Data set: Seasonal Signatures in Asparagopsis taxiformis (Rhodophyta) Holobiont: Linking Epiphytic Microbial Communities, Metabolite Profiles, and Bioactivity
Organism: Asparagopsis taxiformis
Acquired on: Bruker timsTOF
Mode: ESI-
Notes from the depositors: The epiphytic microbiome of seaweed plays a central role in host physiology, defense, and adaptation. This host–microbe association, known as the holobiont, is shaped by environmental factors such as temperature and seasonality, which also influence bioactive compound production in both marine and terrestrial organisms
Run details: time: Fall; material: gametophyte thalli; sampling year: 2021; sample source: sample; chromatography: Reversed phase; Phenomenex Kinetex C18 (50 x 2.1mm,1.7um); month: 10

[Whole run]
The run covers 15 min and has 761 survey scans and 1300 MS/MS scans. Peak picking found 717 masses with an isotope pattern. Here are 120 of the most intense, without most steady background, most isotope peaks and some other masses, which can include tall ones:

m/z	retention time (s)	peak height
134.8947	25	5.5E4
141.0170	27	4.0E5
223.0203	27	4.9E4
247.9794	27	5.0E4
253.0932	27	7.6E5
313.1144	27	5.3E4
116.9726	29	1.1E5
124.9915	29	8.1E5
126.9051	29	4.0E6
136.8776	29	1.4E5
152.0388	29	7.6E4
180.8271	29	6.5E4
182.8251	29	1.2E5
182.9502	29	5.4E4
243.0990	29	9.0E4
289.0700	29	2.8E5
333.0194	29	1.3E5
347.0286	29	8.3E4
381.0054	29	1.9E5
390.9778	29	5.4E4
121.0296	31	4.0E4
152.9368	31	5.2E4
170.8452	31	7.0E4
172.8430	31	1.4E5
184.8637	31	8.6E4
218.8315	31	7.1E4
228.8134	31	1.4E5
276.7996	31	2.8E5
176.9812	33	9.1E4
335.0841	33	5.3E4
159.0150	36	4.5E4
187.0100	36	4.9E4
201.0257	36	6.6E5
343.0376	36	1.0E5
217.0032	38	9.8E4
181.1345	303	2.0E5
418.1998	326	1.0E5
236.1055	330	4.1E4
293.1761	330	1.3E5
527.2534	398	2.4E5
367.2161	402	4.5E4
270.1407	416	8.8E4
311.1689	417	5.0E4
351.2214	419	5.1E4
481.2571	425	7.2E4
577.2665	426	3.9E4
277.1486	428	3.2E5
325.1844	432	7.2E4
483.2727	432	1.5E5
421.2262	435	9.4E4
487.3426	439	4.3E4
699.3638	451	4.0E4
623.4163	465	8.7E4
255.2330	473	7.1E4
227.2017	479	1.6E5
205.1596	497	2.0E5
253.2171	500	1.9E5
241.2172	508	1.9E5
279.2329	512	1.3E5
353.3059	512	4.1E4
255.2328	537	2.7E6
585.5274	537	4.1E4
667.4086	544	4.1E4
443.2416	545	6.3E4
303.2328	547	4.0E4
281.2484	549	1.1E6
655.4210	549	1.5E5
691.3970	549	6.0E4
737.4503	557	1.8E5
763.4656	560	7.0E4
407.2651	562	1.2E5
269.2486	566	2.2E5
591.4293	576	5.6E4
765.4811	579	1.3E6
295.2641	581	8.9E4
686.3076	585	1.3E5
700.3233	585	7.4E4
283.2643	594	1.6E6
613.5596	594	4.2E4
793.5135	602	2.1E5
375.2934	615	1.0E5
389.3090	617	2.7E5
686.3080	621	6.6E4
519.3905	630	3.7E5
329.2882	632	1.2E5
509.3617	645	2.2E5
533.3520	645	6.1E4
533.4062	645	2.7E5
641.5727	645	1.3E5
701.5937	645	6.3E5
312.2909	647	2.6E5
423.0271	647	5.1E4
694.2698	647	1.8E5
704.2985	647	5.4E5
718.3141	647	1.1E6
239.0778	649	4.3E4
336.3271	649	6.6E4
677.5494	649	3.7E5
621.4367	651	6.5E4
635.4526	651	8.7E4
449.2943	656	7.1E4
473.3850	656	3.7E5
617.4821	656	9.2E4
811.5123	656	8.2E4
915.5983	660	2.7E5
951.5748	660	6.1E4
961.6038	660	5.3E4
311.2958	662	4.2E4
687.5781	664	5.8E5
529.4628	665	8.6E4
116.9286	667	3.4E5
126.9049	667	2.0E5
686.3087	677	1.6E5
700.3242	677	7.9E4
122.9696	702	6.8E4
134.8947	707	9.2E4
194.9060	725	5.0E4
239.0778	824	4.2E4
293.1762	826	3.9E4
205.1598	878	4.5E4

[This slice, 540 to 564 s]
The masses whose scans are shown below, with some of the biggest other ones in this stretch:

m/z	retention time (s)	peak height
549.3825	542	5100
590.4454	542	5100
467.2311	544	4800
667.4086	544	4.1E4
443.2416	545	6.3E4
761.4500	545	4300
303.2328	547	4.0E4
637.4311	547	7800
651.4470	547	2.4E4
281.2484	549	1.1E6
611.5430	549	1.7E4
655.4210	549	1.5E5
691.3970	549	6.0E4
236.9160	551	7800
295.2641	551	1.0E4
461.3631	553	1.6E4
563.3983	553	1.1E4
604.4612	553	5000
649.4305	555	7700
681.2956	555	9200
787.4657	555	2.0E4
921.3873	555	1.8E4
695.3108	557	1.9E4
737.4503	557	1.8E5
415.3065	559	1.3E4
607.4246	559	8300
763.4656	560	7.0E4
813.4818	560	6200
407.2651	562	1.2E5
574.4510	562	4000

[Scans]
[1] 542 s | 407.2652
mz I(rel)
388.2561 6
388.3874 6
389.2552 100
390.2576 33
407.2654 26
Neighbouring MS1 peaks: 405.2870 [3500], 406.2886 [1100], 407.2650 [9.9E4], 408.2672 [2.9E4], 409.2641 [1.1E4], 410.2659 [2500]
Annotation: Composition C20H39O8-; not identified further. A better scan would help confirm this.
Peak formulas, by exact mass: 407.2654 = C20H39O8- precursor; 389.2552 = C20H37O7- (H2O lost)

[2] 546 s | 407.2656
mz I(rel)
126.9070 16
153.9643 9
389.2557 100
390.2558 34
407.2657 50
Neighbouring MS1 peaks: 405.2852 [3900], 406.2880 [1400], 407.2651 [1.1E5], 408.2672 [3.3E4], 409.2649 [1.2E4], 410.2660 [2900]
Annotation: Composition C20H39O8-; not identified further. A better scan would help confirm this.
Peak formulas, by exact mass: 407.2657 = C20H39O8- precursor; 389.2557 = C20H37O7- (H2O lost)

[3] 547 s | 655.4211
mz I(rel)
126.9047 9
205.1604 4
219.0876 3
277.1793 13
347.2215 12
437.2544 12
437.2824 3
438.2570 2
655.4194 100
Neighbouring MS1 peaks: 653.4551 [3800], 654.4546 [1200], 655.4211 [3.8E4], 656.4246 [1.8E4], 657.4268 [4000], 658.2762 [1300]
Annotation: C39H59O8-; most likely C39H60O8 as [M-H]-. No structure assigned. Likely class: Benzene and substituted derivatives.
Structure candidates for C39H60O8 [M-H]-, most likely first: CC(C)(C)c1cc(CCC(=O)OCC(CO)(CO)COC(=O)CCc2cc(C(C)(C)C)c(O)c(C(C)(C)C)c2)cc(C(C)(C)C)c1O: 58%; something else: 42%
Peak formulas, by exact mass: 655.4194 = C39H59O8- precursor; 437.2544 = C24H37O7-; 347.2215 = C21H31O4-; 219.0876 = C9H15O6-; 205.1604 = C14H21O-

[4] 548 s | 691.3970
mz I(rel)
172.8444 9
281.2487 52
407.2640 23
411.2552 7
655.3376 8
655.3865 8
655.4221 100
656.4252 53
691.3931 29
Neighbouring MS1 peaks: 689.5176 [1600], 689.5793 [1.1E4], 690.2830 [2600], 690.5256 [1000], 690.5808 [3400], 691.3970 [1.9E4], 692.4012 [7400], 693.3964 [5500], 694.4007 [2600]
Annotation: Comes out with scan 3, and together they fit one molecule, C39H60O8, as [M-H]- there and [M+Cl]- here. Tentatively CC(C)(C)c1cc(CCC(=O)OCC(CO)(CO)COC(=O)CCc2cc(C(C)(C)C)c(O)c(C(C)(C)C)c2)cc(C(C)(C)C)c1O (C39H60O8, [M+Cl]-). Another ion of the same compound would help confirm this.
Peak formulas, by exact mass: 691.3931 = C39H60ClO8- precursor; 655.4221 = C39H59O8- (HCl lost); 411.2552 = C26H35O4-; 407.2640 = C20H39O8-; 281.2487 = C18H33O2-

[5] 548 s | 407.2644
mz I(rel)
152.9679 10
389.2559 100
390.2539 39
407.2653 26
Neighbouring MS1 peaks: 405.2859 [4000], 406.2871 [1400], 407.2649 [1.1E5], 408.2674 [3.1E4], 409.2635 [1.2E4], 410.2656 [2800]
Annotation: Composition C20H39O8-; not identified further. A better scan would help confirm this.
Peak formulas, by exact mass: 407.2653 = C20H39O8- precursor; 389.2559 = C20H37O7- (H2O lost)

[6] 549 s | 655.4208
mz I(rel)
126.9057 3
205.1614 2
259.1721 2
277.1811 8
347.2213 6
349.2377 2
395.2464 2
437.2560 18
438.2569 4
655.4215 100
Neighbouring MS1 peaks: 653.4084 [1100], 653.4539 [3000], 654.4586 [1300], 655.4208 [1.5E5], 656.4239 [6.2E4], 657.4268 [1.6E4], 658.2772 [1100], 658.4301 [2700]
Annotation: Comes out with scan 4, and together they fit one molecule, C39H60O8, as [M+Cl]- there and [M-H]- here. So this ion is probably C39H59O8-.
Structure candidates for C39H60O8 [M-H]-, most likely first: CC(C)(C)c1cc(CCC(=O)OCC(CO)(CO)COC(=O)CCc2cc(C(C)(C)C)c(O)c(C(C)(C)C)c2)cc(C(C)(C)C)c1O: 60%; something else: 40%
Peak formulas, by exact mass: 655.4215 = C39H59O8- precursor; 437.2560 = C24H37O7-; 349.2377 = C21H33O4-; 277.1811 = C17H25O3-

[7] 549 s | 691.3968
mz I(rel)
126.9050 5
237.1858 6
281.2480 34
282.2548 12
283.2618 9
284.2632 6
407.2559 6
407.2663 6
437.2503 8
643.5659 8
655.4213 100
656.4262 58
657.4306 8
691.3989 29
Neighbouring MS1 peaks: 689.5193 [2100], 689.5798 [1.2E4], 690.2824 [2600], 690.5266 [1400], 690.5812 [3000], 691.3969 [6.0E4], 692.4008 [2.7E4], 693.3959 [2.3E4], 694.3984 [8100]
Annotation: Elutes with scan 3, and the two masses fit one molecule, C39H60O8, as [M-H]- there and [M+Cl]- here. Tentatively CC(C)(C)c1cc(CCC(=O)OCC(CO)(CO)COC(=O)CCc2cc(C(C)(C)C)c(O)c(C(C)(C)C)c2)cc(C(C)(C)C)c1O (C39H60O8, [M+Cl]-). Another ion of the same compound would help confirm this.
Peak formulas, by exact mass: 691.3989 = C39H60ClO8- precursor; 655.4213 = C39H59O8- (HCl lost); 407.2663 = C20H39O8-; 407.2559 = C21H40ClO5-; 281.2480 = C18H33O2-; 237.1858 = C15H25O2-

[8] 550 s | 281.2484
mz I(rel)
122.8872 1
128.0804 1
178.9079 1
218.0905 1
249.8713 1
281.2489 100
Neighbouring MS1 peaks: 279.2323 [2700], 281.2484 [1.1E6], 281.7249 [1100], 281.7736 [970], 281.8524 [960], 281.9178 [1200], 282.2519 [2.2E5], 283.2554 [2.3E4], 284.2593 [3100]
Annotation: Best ion formula, uncertain: C18H33O2-.

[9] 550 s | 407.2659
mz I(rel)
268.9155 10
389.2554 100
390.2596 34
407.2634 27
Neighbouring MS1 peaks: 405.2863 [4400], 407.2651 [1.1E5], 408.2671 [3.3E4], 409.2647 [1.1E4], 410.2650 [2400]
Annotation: Composition C20H39O8-; not identified further. A better scan would help confirm this.
Peak formulas, by exact mass: 407.2634 = C20H39O8- precursor; 389.2554 = C20H37O7- (H2O lost)

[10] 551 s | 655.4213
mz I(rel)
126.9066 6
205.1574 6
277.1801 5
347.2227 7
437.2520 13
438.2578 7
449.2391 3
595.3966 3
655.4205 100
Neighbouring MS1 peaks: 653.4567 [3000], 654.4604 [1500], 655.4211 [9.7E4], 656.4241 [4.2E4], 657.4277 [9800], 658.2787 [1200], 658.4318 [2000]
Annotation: Comes out with scan 4, and together they fit one molecule, C39H60O8, as [M+Cl]- there and [M-H]- here. The ion is then C39H59O8-.

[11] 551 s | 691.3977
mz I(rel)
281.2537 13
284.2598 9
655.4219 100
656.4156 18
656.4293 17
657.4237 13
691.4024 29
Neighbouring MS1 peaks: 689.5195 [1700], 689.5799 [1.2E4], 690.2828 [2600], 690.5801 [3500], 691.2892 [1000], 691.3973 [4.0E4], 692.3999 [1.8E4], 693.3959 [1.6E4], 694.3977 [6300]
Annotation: Elutes with scan 3, and together they fit one molecule, C39H60O8, as [M-H]- there and [M+Cl]- here. The ion is then C39H60ClO8-.
Peak formulas, by exact mass: 691.4024 = C39H60ClO8- precursor; 656.4293 = C39H60O8-•; 655.4219 = C39H59O8- (HCl lost)

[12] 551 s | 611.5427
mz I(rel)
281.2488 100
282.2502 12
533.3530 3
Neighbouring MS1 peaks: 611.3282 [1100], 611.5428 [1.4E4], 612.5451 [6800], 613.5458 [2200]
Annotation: Ranked ion formulas (unconfirmed): C41H71O3- 0.52. Top candidate: [M-H]- of C41H72O3.

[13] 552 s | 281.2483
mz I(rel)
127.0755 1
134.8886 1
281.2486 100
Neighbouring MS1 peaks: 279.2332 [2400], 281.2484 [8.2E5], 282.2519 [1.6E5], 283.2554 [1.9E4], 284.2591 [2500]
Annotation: Best ion formula, uncertain: C18H33O2-. A better scan would help confirm this.
Peak formulas, by exact mass: 281.2486 = C18H33O2- precursor; 127.0755 = C7H11O2-

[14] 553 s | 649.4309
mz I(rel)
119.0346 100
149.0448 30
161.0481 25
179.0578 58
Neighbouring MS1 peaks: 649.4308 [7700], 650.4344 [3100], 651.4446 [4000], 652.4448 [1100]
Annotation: Composition C37H61O9-; not identified further. A better scan would help confirm this.
Peak formulas, by exact mass: 149.0448 = C5H9O5-; 119.0346 = C4H7O4-

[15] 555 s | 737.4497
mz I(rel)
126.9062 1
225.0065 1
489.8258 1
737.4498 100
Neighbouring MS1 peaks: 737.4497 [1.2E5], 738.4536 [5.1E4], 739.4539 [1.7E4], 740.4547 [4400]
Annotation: Composition C37H69O12S-; not identified further. A better scan would help confirm this.

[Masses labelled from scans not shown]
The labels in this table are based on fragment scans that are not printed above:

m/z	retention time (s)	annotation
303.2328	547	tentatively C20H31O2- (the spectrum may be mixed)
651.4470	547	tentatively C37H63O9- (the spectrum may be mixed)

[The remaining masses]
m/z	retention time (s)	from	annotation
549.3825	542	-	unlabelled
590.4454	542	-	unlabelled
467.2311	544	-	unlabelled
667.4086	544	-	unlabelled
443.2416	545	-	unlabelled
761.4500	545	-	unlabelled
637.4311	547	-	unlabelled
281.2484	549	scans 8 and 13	tentatively C18H33O2-
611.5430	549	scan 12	unlabelled
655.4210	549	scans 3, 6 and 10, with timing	probably [M-H]- of the molecule that gives 691.3970 (C39H60O8), usually a lab contaminant
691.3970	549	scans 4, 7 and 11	tentatively CC(C)(C)c1cc(CCC(=O)OCC(CO)(CO)COC(=O)CCc2cc(C(C)(C)C)c(O)c(C(C)(C)C)c2)cc(C(C)(C)C)c1O, C39H60O8 [M+Cl]-, usually a lab contaminant
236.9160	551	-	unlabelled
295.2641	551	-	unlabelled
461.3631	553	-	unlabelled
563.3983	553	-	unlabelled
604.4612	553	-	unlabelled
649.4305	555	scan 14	probably C37H61O9-
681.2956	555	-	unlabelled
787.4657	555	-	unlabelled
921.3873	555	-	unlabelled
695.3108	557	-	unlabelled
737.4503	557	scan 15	probably C37H69O12S-
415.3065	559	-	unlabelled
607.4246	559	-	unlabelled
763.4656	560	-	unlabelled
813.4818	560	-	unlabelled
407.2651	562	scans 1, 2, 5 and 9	probably C20H39O8-
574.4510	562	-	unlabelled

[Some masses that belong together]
- At 549 s, 2 masses probably come from one molecule, tentatively CC(C)(C)c1cc(CCC(=O)OCC(CO)(CO)COC(=O)CCc2cc(C(C)(C)C)c(O)c(C(C)(C)C)c2)cc(C(C)(C)C)c1O (C39H60O8), usually a lab contaminant: 691.3970 [M+Cl]- and 655.4210 [M-H]-.